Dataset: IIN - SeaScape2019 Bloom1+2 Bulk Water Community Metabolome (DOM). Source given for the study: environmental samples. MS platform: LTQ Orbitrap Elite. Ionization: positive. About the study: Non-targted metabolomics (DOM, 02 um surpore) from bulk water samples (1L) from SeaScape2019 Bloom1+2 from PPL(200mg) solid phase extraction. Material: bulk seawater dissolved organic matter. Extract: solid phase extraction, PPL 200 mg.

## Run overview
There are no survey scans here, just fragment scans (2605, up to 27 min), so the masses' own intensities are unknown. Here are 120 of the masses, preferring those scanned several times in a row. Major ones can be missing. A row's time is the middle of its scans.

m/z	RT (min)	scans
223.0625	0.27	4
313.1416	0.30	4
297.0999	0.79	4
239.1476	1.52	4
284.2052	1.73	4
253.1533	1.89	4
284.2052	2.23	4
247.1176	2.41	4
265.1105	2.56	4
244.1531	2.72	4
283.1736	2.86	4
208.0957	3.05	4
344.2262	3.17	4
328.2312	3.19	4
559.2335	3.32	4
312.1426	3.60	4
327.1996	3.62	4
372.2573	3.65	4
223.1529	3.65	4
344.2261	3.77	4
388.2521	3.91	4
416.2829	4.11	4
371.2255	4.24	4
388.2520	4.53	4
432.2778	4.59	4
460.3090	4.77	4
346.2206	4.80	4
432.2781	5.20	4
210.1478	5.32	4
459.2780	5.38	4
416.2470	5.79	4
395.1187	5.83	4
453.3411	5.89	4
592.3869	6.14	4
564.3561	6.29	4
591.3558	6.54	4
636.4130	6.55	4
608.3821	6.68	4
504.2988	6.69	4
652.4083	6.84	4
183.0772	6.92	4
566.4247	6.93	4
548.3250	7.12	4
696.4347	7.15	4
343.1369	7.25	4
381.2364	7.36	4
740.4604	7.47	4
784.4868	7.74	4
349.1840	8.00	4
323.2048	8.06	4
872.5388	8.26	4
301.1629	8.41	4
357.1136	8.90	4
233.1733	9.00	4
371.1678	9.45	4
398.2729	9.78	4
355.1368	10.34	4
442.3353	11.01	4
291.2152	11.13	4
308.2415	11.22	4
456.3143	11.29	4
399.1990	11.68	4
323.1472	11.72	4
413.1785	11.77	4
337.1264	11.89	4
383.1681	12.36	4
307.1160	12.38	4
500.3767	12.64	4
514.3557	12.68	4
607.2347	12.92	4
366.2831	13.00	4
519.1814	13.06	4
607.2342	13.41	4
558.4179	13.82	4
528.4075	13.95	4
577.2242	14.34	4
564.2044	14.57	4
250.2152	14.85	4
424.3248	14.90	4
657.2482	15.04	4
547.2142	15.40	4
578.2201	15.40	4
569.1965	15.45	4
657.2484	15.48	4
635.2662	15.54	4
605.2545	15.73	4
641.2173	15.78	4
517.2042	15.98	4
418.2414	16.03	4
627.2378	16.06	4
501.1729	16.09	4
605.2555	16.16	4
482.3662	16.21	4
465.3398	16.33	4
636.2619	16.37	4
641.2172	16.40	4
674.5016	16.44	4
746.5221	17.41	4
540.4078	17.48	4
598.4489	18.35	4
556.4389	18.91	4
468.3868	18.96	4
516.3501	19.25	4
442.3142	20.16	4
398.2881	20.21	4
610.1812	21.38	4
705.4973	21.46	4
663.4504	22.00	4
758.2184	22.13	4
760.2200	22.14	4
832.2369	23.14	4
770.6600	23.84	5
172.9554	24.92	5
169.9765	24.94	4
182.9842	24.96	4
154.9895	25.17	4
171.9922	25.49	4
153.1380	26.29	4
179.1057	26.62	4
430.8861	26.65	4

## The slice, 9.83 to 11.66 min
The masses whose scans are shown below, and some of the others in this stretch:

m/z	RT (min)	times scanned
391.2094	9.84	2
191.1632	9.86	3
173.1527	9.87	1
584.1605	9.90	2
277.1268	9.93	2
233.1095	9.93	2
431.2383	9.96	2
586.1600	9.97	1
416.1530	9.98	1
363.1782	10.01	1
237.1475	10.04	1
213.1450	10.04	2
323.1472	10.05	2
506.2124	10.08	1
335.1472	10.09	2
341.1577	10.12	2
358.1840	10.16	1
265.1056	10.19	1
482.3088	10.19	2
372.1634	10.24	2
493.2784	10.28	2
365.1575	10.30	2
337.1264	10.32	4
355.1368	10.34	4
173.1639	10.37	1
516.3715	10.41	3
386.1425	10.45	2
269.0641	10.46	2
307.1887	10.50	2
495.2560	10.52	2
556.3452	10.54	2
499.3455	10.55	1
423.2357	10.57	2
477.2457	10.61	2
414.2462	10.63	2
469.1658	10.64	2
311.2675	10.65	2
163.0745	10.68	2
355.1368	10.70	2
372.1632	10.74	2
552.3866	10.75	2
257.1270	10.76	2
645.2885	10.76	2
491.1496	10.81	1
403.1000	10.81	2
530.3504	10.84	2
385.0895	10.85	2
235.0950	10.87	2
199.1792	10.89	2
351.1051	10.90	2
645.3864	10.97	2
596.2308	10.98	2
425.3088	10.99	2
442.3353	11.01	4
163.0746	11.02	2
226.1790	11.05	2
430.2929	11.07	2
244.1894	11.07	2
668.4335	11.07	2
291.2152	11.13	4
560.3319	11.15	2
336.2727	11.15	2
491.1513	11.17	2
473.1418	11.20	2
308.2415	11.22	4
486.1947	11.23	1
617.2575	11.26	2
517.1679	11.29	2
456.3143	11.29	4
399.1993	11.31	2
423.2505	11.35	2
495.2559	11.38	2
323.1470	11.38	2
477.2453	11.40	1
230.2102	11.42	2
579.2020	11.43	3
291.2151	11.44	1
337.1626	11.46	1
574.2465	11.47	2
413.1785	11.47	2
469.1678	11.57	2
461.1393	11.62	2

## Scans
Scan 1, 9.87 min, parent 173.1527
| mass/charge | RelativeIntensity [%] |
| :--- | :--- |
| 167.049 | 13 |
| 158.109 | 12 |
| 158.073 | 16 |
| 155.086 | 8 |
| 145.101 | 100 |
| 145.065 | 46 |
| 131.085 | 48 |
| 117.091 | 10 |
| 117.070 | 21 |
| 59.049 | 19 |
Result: The ion is C10H21O2+.

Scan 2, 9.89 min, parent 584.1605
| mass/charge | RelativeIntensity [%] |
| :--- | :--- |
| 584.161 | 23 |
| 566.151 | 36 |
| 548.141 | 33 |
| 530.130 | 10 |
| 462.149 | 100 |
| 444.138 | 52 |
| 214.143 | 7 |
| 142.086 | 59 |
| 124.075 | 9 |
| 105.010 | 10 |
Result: Losses from the precursor: H2O to 566.151, 2 H2O to 548.141. Small ions: 142.086 C7H12NO2+, 124.075 C7H10NO+.

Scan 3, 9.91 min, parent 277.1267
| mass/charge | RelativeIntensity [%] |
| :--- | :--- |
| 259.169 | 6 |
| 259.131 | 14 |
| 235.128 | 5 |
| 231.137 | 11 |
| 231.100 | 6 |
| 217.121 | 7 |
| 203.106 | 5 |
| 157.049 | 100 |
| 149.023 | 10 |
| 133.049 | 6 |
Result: Likely Triethyl citrate, CCOC(=O)CC(O)(CC(=O)OCC)C(=O)OCC or a close isomer (C12H20O7, [M+H]+).
Peak assignments: m/z 133.049 C5H9O4+ (C7H12O3 lost) | m/z 149.023 C8H5O3+ | m/z 157.049 C7H9O4+ (C5H12O3 lost)
Structure candidates for C12H20O7 [M+H]+, most likely first: Triethyl citrate, CCOC(=O)CC(O)(CC(=O)OCC)C(=O)OCC: 0.44 | diethyl 3-hydroxy-3-(2-methoxyacetyl)pentanedioate, CCOC(=O)CC(O)(CC(=O)OCC)C(=O)COC: 0.03 | none of these: 0.53

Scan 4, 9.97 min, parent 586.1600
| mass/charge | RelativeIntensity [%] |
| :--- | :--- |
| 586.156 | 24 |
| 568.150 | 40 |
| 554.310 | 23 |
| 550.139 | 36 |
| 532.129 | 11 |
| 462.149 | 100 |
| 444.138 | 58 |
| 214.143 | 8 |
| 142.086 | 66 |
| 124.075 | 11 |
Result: Losses from the precursor: H2O to 568.150, 3 H2O to 532.129. Small ions: 142.086 C7H12NO2+, 124.075 C7H10NO+.

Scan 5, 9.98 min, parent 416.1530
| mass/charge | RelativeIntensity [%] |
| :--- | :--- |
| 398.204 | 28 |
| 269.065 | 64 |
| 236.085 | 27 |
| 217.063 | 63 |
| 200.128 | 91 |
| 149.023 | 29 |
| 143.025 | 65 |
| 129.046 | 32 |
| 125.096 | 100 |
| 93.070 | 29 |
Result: Small ions: 125.096 C8H13O+, 93.070 C7H9+.

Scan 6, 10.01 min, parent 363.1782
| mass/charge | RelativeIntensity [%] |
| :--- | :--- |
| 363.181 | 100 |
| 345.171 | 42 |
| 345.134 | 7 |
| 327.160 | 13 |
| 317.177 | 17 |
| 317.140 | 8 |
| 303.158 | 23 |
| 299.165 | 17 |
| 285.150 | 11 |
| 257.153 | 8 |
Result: C20H27O6+; most likely C20H26O6 as [M+H]+. No structure assigned.

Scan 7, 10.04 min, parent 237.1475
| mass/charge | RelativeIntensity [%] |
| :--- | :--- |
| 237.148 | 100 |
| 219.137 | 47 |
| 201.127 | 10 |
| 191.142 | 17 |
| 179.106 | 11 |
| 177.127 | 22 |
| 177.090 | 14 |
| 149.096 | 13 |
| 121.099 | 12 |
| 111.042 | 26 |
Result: C14H21O3+; most likely C14H20O3 as [M+H]+. No structure assigned.
Peak assignments: m/z 149.096 C10H13O+ (C4H8O2 lost) | m/z 177.090 C11H13O2+ (C3H8O lost) | m/z 177.127 C12H17O+ (C2H4O2 lost) | m/z 179.106 C11H15O2+ (C3H6O lost) | m/z 191.142 C13H19O+ (CH2O2 lost) | m/z 201.127 C14H17O+ (2 H2O lost) | m/z 219.137 C14H19O2+ (H2O lost) | m/z 237.148 C14H21O3+ precursor

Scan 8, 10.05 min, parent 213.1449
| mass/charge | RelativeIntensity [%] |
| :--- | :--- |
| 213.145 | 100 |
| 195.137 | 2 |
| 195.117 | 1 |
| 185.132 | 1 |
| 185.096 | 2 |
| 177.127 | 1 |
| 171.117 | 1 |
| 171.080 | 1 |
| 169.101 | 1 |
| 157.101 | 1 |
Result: Tentative composition C10H22NaO3+. This ion alone may not settle the call.

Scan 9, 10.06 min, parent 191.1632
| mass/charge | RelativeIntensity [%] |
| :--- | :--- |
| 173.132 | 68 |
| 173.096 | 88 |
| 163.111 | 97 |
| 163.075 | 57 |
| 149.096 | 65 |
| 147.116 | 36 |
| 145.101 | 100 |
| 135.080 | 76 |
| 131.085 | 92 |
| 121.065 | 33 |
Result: C10H23O3+; most likely C10H22O3 as [M+H]+. No structure assigned.

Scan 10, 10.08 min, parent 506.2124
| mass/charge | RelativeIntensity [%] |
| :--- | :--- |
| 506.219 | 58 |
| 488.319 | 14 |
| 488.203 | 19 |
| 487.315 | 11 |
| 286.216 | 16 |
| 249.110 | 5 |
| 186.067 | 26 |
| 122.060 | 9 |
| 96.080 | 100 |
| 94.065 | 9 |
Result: Losses from the precursor: H2O to 488.203. Small ions: 122.060 C7H8NO+, 96.080 C6H10N+, 94.065 C6H8N+.

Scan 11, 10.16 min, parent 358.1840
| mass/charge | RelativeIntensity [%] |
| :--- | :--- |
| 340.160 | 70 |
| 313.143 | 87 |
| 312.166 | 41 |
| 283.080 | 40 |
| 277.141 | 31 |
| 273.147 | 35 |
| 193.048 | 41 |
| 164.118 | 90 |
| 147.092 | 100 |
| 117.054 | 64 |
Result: Tentative composition C17H28NO7+. A better scan would help confirm this.

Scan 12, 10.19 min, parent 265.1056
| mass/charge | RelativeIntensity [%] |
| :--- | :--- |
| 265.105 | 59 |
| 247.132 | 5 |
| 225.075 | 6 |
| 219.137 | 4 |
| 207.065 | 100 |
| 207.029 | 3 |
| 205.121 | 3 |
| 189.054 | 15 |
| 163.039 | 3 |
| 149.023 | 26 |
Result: C14H17O5+; most likely C14H16O5 as [M+H]+. No structure assigned.
Peak assignments: m/z 149.023 C8H5O3+ (C6H12O2 lost) | m/z 189.054 C11H9O3+ (C3H8O2 lost) | m/z 207.065 C11H11O4+ (C3H6O lost) | m/z 225.075 C11H13O5+ (C3H4 lost) | m/z 265.105 C14H17O5+ precursor

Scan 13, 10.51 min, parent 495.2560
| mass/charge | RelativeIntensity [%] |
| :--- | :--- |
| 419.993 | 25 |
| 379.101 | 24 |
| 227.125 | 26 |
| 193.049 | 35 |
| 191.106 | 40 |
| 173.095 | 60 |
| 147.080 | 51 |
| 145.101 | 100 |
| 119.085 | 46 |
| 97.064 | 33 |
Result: Tentative composition C26H39O9+.
Peak assignments: m/z 97.064 C6H9O+ | m/z 119.085 C9H11+ | m/z 145.101 C11H13+ | m/z 147.080 C10H11O+ | m/z 173.095 C12H13O+ | m/z 191.106 C12H15O2+ | m/z 193.049 C10H9O4+

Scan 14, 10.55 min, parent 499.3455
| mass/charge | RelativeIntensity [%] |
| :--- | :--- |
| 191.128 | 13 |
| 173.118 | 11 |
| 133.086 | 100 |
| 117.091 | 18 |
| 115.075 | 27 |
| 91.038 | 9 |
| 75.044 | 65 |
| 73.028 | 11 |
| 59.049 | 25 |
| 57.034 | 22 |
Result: C24H51O10+; most likely C24H50O10 as [M+H]+. No structure assigned.
Peak assignments: m/z 57.034 C3H5O+ | m/z 59.049 C3H7O+ | m/z 73.028 C3H5O2+ | m/z 75.044 C3H7O2+ | m/z 91.038 C3H7O3+ | m/z 115.075 C6H11O2+ | m/z 117.091 C6H13O2+ | m/z 133.086 C6H13O3+ | m/z 173.118 C9H17O3+

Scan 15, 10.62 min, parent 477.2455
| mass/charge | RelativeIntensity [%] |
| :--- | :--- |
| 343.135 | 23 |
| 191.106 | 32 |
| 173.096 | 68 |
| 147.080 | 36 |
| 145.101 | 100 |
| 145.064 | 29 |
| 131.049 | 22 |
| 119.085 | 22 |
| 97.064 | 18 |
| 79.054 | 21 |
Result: Tentative composition C26H37O8+. This ion alone may not settle the call.
Peak assignments: m/z 79.054 C6H7+ | m/z 97.064 C6H9O+ | m/z 119.085 C9H11+ | m/z 131.049 C9H7O+ | m/z 145.064 C10H9O+ | m/z 145.101 C11H13+ | m/z 147.080 C10H11O+ | m/z 173.096 C12H13O+ | m/z 191.106 C12H15O2+

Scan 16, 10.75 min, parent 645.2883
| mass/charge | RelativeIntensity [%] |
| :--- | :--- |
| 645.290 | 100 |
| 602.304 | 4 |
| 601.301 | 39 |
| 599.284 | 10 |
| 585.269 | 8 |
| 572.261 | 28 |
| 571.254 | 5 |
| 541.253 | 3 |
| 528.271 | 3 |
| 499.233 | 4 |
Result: C35H41N4O8+; most likely C35H40N4O8 as [M+H]+. No structure assigned. Class: Tetrapyrroles and derivatives.
Peak assignments: m/z 541.253 C29H37N2O8+ (C6H4N2 lost) | m/z 571.254 C32H35N4O6+ (C3H6O2 lost) | m/z 585.269 C33H37N4O6+ (C2H4O2 lost) | m/z 599.284 C34H39N4O6+ (CH2O2 lost) | m/z 601.301 C34H41N4O6+ (CO2 lost) | m/z 645.290 C35H41N4O8+ precursor

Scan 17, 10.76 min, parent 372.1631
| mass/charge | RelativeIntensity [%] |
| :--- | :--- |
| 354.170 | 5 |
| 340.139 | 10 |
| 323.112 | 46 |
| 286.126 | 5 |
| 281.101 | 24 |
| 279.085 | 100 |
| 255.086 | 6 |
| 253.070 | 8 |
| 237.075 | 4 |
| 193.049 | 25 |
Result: C17H26NO8+; most likely C17H22O8 as [M+NH4]+. No structure assigned.
Peak assignments: m/z 193.049 C10H9O4+ (C7H17NO4 lost) | m/z 237.075 C12H13O5+ (C5H13NO3 lost) | m/z 253.070 C12H13O6+ (C5H13NO2 lost) | m/z 255.086 C12H15O6+ (C5H11NO2 lost) | m/z 279.085 C14H15O6+ | m/z 281.101 C14H17O6+ (C3H9NO2 lost) | m/z 323.112 C16H19O7+ | m/z 340.139 C16H22NO7+ (CH4O lost)

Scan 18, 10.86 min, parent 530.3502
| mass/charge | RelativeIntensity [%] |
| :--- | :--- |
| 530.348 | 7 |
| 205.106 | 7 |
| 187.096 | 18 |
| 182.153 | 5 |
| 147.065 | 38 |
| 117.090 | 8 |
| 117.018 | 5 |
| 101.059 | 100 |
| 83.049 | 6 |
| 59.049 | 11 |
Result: C24H52NO11+; most likely C24H48O11 as [M+NH4]+. No structure assigned.
Peak assignments: m/z 59.049 C3H7O+ | m/z 83.049 C5H7O+ | m/z 101.059 C5H9O2+ | m/z 117.018 C4H5O4+ | m/z 117.090 C6H13O2+ | m/z 147.065 C6H11O4+ | m/z 182.153 C11H20NO+ | m/z 187.096 C9H15O4+ | m/z 205.106 C9H17O5+ | m/z 530.348 C24H52NO11+ precursor

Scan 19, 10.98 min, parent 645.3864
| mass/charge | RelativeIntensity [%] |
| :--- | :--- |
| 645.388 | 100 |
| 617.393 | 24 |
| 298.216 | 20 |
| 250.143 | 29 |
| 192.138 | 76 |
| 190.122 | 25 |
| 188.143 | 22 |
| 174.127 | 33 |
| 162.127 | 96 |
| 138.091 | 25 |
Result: Losses from the precursor: CO to 617.393. Formula candidates: C39H53N2O6+ 0.67. The first would be C39H52N2O6 as [M+H]+. If C39H53N2O6+: assigned ions: 617.393 C38H53N2O5+, 298.216 C20H28NO+, 250.143 C14H20NO3+, 192.138 C12H18NO+, 190.122 C12H16NO+, 188.143 C13H18N+, 174.127 C12H16N+, 162.127 C11H16N+, 138.091 C8H12NO+.

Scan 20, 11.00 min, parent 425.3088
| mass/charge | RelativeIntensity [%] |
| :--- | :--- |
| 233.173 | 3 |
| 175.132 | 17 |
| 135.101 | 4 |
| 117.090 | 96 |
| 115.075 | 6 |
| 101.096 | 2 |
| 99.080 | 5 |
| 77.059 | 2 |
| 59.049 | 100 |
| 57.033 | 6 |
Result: [M+H]+, C21H44O8, CC(O)COC(C)COC(C)COC(C)COC(C)COC(C)COC(C)CO, PPG (7) [level 2]. Compound class: Organic oxygen compounds > Organooxygen compounds.
Peak assignments: m/z 57.033 C3H5O+ | m/z 59.049 C3H7O+ | m/z 99.080 C6H11O+ | m/z 115.075 C6H11O2+ | m/z 117.090 C6H13O2+ | m/z 175.132 C9H19O3+ | m/z 233.173 C12H25O4+ (C9H20O4 lost)

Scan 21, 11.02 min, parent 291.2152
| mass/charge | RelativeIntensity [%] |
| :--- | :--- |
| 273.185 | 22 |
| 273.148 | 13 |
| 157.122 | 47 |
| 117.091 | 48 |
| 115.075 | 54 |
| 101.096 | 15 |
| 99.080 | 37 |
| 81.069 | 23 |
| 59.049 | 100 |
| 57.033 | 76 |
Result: Tentatively C=CCOCC(C)OCC(C)OCC(C)OCC(C)O or a related isomer (C15H30O5, [M+H]+).
Peak assignments: m/z 57.033 C3H5O+ | m/z 59.049 C3H7O+ | m/z 81.069 C6H9+ | m/z 99.080 C6H11O+ (C9H20O4 lost) | m/z 101.096 C6H13O+ (C9H18O4 lost) | m/z 115.075 C6H11O2+ (C9H20O3 lost) | m/z 117.091 C6H13O2+ (C9H18O3 lost) | m/z 157.122 C9H17O2+ (C6H14O3 lost)
Structure candidates for C15H30O5 [M+H]+, most likely first: C=CCOCC(C)OCC(C)OCC(C)OCC(C)O: 0.40 | 2-[2-[2-(2-prop-2-enoxypropoxy)propoxy]propoxy]propan-1-ol, C=CCOC(C)COC(C)COC(C)COC(C)CO: 0.18 | none of these: 0.42

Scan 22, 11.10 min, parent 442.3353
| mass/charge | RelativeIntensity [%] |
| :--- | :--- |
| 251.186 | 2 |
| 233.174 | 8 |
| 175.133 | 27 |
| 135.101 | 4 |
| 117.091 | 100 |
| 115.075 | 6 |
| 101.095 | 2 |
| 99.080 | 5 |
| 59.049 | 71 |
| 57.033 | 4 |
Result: Elutes with scan 20, and together they fit one molecule, C21H44O8, as [M+H]+ there and [M+NH4]+ here. Likely PPG (7), CC(O)COC(C)COC(C)COC(C)COC(C)COC(C)COC(C)CO (C21H44O8, [M+NH4]+). Class: Organooxygen compounds.
Peak assignments: m/z 59.049 C3H7O+ | m/z 99.080 C6H11O+ | m/z 115.075 C6H11O2+ | m/z 117.091 C6H13O2+ | m/z 135.101 C6H15O3+ | m/z 175.133 C9H19O3+ | m/z 233.174 C12H25O4+
Structure candidates for C21H44O8 [M+NH4]+, most likely first: PPG (7), CC(O)COC(C)COC(C)COC(C)COC(C)COC(C)COC(C)CO: 0.86 | CC(O)COCC(C)OCC(C)OCC(C)OCC(C)OCC(C)OCC(C)O: 0.03 | none of these: 0.11

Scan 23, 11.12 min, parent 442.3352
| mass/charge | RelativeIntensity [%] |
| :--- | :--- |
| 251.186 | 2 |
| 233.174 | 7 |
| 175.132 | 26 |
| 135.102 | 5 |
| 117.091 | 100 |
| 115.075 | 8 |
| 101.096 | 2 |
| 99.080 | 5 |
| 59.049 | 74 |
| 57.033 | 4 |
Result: Comes out with scan 20, and together they fit one molecule, C21H44O8, as [M+H]+ there and [M+NH4]+ here. Likely PPG (7), CC(O)COC(C)COC(C)COC(C)COC(C)COC(C)COC(C)CO (C21H44O8, [M+NH4]+). Class: Organooxygen compounds.
Peak assignments: m/z 57.033 C3H5O+ | m/z 59.049 C3H7O+ | m/z 99.080 C6H11O+ | m/z 115.075 C6H11O2+ | m/z 117.091 C6H13O2+ | m/z 135.102 C6H15O3+ | m/z 175.132 C9H19O3+ | m/z 233.174 C12H25O4+
Structure candidates for C21H44O8 [M+NH4]+, most likely first: PPG (7), CC(O)COC(C)COC(C)COC(C)COC(C)COC(C)COC(C)CO: 0.86 | CC(O)COCC(C)OCC(C)OCC(C)OCC(C)OCC(C)OCC(C)O: 0.03 | none of these: 0.11

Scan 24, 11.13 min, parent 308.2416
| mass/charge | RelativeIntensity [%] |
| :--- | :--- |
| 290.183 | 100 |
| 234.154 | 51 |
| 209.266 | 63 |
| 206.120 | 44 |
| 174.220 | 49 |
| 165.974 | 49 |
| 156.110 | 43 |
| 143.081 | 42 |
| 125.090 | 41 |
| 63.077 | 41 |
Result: Tentative composition C15H34NO5+. This ion alone may not settle the call.

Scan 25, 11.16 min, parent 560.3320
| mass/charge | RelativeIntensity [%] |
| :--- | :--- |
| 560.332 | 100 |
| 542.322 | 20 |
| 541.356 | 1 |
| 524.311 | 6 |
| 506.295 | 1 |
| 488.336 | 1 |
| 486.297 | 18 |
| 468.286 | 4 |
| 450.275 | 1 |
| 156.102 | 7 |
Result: Losses from the precursor: H2O to 542.322, 2 H2O to 524.311. Formula candidates: C28H51NO8P+ 0.76; C33H47NNaO5+ 0.20. The first would be C28H50NO8P as [M+H]+. If C28H51NO8P+: fragment formulas: 542.322 C28H49NO7P+, 524.311 C28H47NO6P+, 486.297 C25H45NO6P+, 468.286 C25H43NO5P+, 450.275 C25H41NO4P+, 156.102 C8H14NO2+.

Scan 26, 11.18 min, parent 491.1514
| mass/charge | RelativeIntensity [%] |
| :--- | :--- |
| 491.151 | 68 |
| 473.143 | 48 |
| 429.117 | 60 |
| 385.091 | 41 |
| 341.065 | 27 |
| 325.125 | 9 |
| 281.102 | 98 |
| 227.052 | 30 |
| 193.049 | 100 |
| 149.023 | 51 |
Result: Tentatively O=C(OCCO)c1ccc(C(=O)OCCOC(=O)c2ccc(C(=O)OCCOCCO)cc2)cc1 or a related isomer (C24H26O11, [M+H]+).
Peak assignments: m/z 149.023 C8H5O3+ | m/z 193.049 C10H9O4+ | m/z 281.102 C14H17O6+ | m/z 341.065 C18H13O7+ (C6H14O4 lost) | m/z 385.091 C20H17O8+ (C4H10O3 lost) | m/z 429.117 C22H21O9+ (C2H6O2 lost) | m/z 473.143 C24H25O10+ (H2O lost) | m/z 491.151 C24H27O11+ precursor
Structure candidates for C24H26O11 [M+H]+, most likely first: O=C(OCCO)c1ccc(C(=O)OCCOC(=O)c2ccc(C(=O)OCCOCCO)cc2)cc1: 0.24 | none of these: 0.76

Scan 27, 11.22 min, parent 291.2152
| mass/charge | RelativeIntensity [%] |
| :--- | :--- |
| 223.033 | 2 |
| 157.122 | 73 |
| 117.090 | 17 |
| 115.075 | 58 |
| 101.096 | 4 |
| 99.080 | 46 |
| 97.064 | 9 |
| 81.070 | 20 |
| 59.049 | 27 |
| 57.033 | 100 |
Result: Tentatively C=CCOCC(C)OCC(C)OCC(C)OCC(C)O or a related isomer (C15H30O5, [M+H]+).
Peak assignments: m/z 57.033 C3H5O+ | m/z 59.049 C3H7O+ | m/z 81.070 C6H9+ | m/z 97.064 C6H9O+ | m/z 99.080 C6H11O+ (C9H20O4 lost) | m/z 115.075 C6H11O2+ (C9H20O3 lost) | m/z 117.090 C6H13O2+ (C9H18O3 lost) | m/z 157.122 C9H17O2+ (C6H14O3 lost)
Structure candidates for C15H30O5 [M+H]+, most likely first: C=CCOCC(C)OCC(C)OCC(C)OCC(C)O: 0.40 | 2-[2-[2-(2-prop-2-enoxypropoxy)propoxy]propoxy]propan-1-ol, C=CCOC(C)COC(C)COC(C)COC(C)CO: 0.18 | none of these: 0.42

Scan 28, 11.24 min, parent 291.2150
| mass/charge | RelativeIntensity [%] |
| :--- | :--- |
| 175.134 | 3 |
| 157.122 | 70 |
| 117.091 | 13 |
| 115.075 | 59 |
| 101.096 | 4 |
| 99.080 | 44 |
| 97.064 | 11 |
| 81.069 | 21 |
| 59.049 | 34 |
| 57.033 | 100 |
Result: Tentatively C=CCOCC(C)OCC(C)OCC(C)OCC(C)O or a related isomer (C15H30O5, [M+H]+).
Peak assignments: m/z 57.033 C3H5O+ | m/z 59.049 C3H7O+ | m/z 81.069 C6H9+ | m/z 97.064 C6H9O+ | m/z 99.080 C6H11O+ (C9H20O4 lost) | m/z 115.075 C6H11O2+ (C9H20O3 lost) | m/z 117.091 C6H13O2+ (C9H18O3 lost) | m/z 157.122 C9H17O2+ (C6H14O3 lost)
Structure candidates for C15H30O5 [M+H]+, most likely first: C=CCOCC(C)OCC(C)OCC(C)OCC(C)O: 0.40 | 2-[2-[2-(2-prop-2-enoxypropoxy)propoxy]propoxy]propan-1-ol, C=CCOC(C)COC(C)COC(C)COC(C)CO: 0.18 | none of these: 0.42

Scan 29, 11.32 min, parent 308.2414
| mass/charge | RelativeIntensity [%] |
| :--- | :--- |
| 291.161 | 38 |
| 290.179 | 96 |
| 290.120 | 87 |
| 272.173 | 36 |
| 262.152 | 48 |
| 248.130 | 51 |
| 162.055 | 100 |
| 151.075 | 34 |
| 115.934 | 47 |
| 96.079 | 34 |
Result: Tentative composition C15H34NO5+. This ion alone may not settle the call.

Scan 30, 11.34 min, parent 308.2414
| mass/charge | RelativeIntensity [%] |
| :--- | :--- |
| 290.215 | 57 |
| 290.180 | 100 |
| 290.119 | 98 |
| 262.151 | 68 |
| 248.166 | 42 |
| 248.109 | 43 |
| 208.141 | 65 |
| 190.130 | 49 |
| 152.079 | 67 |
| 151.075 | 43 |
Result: Tentative composition C15H34NO5+. This ion alone may not settle the call.

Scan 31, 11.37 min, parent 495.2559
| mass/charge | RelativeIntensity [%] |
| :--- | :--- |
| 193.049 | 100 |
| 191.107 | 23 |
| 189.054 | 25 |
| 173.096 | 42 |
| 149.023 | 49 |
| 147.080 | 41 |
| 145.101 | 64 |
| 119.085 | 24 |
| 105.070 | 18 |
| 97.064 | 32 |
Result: Formula candidates: C26H39O9+ 0.79. If C26H39O9+: fragments: 193.049 C10H9O4+, 191.107 C12H15O2+, 189.054 C11H9O3+, 173.096 C12H13O+, 149.023 C8H5O3+, 147.080 C10H11O+, 145.101 C11H13+, 119.085 C9H11+, 105.070 C8H9+, 97.064 C6H9O+.

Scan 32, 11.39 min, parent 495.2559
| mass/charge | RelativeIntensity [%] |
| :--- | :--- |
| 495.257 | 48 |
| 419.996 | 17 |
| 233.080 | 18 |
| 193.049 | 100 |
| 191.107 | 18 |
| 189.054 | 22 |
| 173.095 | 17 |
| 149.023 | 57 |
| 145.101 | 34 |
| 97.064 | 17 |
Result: Small ions: 173.095 C12H13O+, 145.101 C11H13+, 97.064 C6H9O+.

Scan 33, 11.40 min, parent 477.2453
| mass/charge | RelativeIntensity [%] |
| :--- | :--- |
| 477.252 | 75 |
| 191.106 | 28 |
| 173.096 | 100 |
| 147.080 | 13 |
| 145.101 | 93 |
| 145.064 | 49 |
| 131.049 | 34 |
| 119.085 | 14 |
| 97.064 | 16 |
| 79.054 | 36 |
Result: Formula candidates: C26H37O8+ 0.78. The first would be C26H36O8 as [M+H]+. If C26H37O8+: fragments: 191.106 C12H15O2+, 173.096 C12H13O+, 147.080 C10H11O+, 145.101 C11H13+, 145.064 C10H9O+, 131.049 C9H7O+, 119.085 C9H11+, 97.064 C6H9O+, 79.054 C6H7+.

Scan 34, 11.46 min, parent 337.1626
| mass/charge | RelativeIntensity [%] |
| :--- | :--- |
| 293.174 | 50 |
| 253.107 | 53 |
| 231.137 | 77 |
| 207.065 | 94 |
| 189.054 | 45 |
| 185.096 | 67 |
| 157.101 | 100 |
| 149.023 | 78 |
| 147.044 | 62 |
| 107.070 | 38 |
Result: C18H25O6+; most likely C18H24O6 as [M+H]+. No structure assigned.
Peak assignments: m/z 107.070 C4H11O3+ | m/z 147.044 C9H7O2+ (C9H18O4 lost) | m/z 149.023 C8H5O3+ (C10H20O3 lost) | m/z 157.101 C12H13+ (C6H12O6 lost) | m/z 185.096 C13H13O+ (C5H12O5 lost) | m/z 189.054 C11H9O3+ (C7H16O3 lost) | m/z 207.065 C11H11O4+ (C7H14O2 lost) | m/z 231.137 C15H19O2+ (C3H6O4 lost) | m/z 253.107 C13H17O5+ (C5H8O lost) | m/z 293.174 C17H25O4+ (CO2 lost)

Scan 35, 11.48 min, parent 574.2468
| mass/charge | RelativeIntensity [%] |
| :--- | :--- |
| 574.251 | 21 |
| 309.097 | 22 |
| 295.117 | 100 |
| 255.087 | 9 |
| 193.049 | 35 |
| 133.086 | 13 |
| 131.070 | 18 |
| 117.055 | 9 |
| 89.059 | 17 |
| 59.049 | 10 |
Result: C26H40NO13+; most likely C26H36O13 as [M+NH4]+. No structure assigned.
Peak assignments: m/z 59.049 C3H7O+ | m/z 89.059 C4H9O2+ | m/z 117.055 C5H9O3+ | m/z 131.070 C6H11O3+ | m/z 133.086 C6H13O3+ | m/z 193.049 C10H9O4+ | m/z 295.117 C15H19O6+ | m/z 309.097 C15H17O7+ | m/z 574.251 C26H40NO13+ precursor

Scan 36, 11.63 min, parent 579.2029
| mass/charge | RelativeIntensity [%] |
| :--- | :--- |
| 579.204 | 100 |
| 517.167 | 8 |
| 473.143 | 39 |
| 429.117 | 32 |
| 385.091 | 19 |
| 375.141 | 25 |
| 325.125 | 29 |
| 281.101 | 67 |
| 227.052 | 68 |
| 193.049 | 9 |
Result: Elutes with scan 35, and the two masses fit one molecule, C26H36O13, as [M+NH4]+ there and [M+Na]+ here. So this ion is probably C26H36NaO13+.
Peak assignments: m/z 193.049 C10H9O4+ | m/z 227.052 C8H12NaO6+ | m/z 281.101 C14H17O6+ | m/z 325.125 C14H22NaO7+ | m/z 375.141 C18H24NaO7+ | m/z 473.143 C24H25O10+ | m/z 517.167 C24H30NaO11+ (C2H6O2 lost) | m/z 579.204 C26H36NaO13+ precursor

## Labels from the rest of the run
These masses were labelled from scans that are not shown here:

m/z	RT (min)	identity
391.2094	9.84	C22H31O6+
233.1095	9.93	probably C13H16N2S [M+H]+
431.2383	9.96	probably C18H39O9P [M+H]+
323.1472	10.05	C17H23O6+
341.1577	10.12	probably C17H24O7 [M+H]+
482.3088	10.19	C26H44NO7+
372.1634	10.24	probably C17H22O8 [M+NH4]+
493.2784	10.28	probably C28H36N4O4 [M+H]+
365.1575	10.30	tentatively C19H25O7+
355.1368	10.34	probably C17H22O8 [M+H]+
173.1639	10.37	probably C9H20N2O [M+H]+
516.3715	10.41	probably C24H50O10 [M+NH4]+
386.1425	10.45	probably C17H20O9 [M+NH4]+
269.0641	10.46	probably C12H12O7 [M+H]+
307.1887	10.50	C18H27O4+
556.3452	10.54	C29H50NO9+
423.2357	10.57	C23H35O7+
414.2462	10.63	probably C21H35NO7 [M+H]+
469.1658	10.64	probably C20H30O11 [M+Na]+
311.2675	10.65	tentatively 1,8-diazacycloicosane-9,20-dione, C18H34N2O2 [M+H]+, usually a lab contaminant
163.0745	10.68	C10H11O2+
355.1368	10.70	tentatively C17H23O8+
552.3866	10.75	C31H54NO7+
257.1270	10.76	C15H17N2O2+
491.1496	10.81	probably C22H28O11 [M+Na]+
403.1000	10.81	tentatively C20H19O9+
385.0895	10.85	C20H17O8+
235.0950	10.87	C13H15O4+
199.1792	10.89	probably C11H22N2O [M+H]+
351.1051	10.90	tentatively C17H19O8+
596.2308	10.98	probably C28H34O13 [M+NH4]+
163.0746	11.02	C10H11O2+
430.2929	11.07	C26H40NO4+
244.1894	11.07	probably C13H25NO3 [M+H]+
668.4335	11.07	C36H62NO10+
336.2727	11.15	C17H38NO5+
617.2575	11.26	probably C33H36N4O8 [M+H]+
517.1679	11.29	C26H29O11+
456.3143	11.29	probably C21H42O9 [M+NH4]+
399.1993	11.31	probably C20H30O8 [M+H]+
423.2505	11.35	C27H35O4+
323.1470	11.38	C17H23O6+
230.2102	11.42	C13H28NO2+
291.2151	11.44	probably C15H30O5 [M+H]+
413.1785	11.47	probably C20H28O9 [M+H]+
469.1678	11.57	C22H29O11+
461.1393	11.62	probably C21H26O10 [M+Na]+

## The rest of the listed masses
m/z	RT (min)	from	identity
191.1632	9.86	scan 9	probably C10H22O3 [M+H]+
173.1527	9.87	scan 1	probably C10H21O2+
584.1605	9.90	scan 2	not assigned
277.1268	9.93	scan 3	likely Triethyl citrate or an isomer, C12H20O7 [M+H]+, usually a lab contaminant
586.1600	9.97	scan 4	not assigned
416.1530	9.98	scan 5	not assigned
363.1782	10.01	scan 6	probably C20H26O6 [M+H]+
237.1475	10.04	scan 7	probably C14H20O3 [M+H]+
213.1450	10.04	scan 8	tentatively C10H22NaO3+
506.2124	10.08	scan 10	not assigned
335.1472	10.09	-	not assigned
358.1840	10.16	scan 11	tentatively C17H28NO7+
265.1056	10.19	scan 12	probably C14H16O5 [M+H]+
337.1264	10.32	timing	probably [M+H-H2O]+ of the molecule that gives 355.1368 (C17H22O8)
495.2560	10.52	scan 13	tentatively C26H39O9+
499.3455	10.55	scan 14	probably C24H50O10 [M+H]+
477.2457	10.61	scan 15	tentatively C26H37O8+
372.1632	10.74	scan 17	probably C17H22O8 [M+NH4]+
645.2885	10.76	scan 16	probably C35H40N4O8 [M+H]+
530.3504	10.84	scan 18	probably C24H48O11 [M+NH4]+
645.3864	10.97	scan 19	not assigned
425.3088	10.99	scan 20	putatively PPG (7), C21H44O8 [M+H]+, usually a lab contaminant
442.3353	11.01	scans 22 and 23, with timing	probably [M+NH4]+ of the molecule that gives 425.3088 (putatively PPG (7)), usually a lab contaminant
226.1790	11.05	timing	probably [M+H-H2O]+ of the molecule that gives 244.1894 (C13H25NO3)
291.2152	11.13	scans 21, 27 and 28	tentatively C=CCOCC(C)OCC(C)OCC(C)OCC(C)O or an isomer, C15H30O5 [M+H]+, usually a lab contaminant
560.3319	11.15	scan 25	not assigned
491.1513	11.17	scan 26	tentatively O=C(OCCO)c1ccc(C(=O)OCCOC(=O)c2ccc(C(=O)OCCOCCO)cc2)cc1 or an isomer, C24H26O11 [M+H]+, usually a lab contaminant
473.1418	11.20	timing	probably [M+H-H2O]+ of the molecule that gives 491.1513 (C24H26O11), usually a lab contaminant
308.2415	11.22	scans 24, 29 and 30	tentatively C15H34NO5+
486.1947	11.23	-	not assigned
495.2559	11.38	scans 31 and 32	not assigned
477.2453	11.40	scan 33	not assigned
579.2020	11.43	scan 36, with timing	probably [M+Na]+ of the molecule that gives 574.2465 (C26H36O13)
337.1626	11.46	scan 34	probably C18H24O6 [M+H]+
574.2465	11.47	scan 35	probably C26H36O13 [M+NH4]+

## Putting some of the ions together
- At 10.34 min, 2 masses probably come from one molecule, C17H22O8: 355.1368 [M+H]+ and 337.1264 [M+H-H2O]+.
- At 10.99 min, 2 masses probably come from one molecule, putatively PPG (7) (C21H44O8), usually a lab contaminant: 425.3088 [M+H]+ and 442.3353 [M+NH4]+.
- At 11.07 min, 2 masses probably come from one molecule, C13H25NO3: 244.1894 [M+H]+ and 226.1790 [M+H-H2O]+.
- At 11.17 min, 2 masses probably come from one molecule, tentatively O=C(OCCO)c1ccc(C(=O)OCCOC(=O)c2ccc(C(=O)OCCOCCO)cc2)cc1 or an isomer (C24H26O11), usually a lab contaminant: 491.1513 [M+H]+ and 473.1418 [M+H-H2O]+.
- At 11.47 min, 2 masses probably come from one molecule, C26H36O13: 574.2465 [M+NH4]+ and 579.2020 [M+Na]+.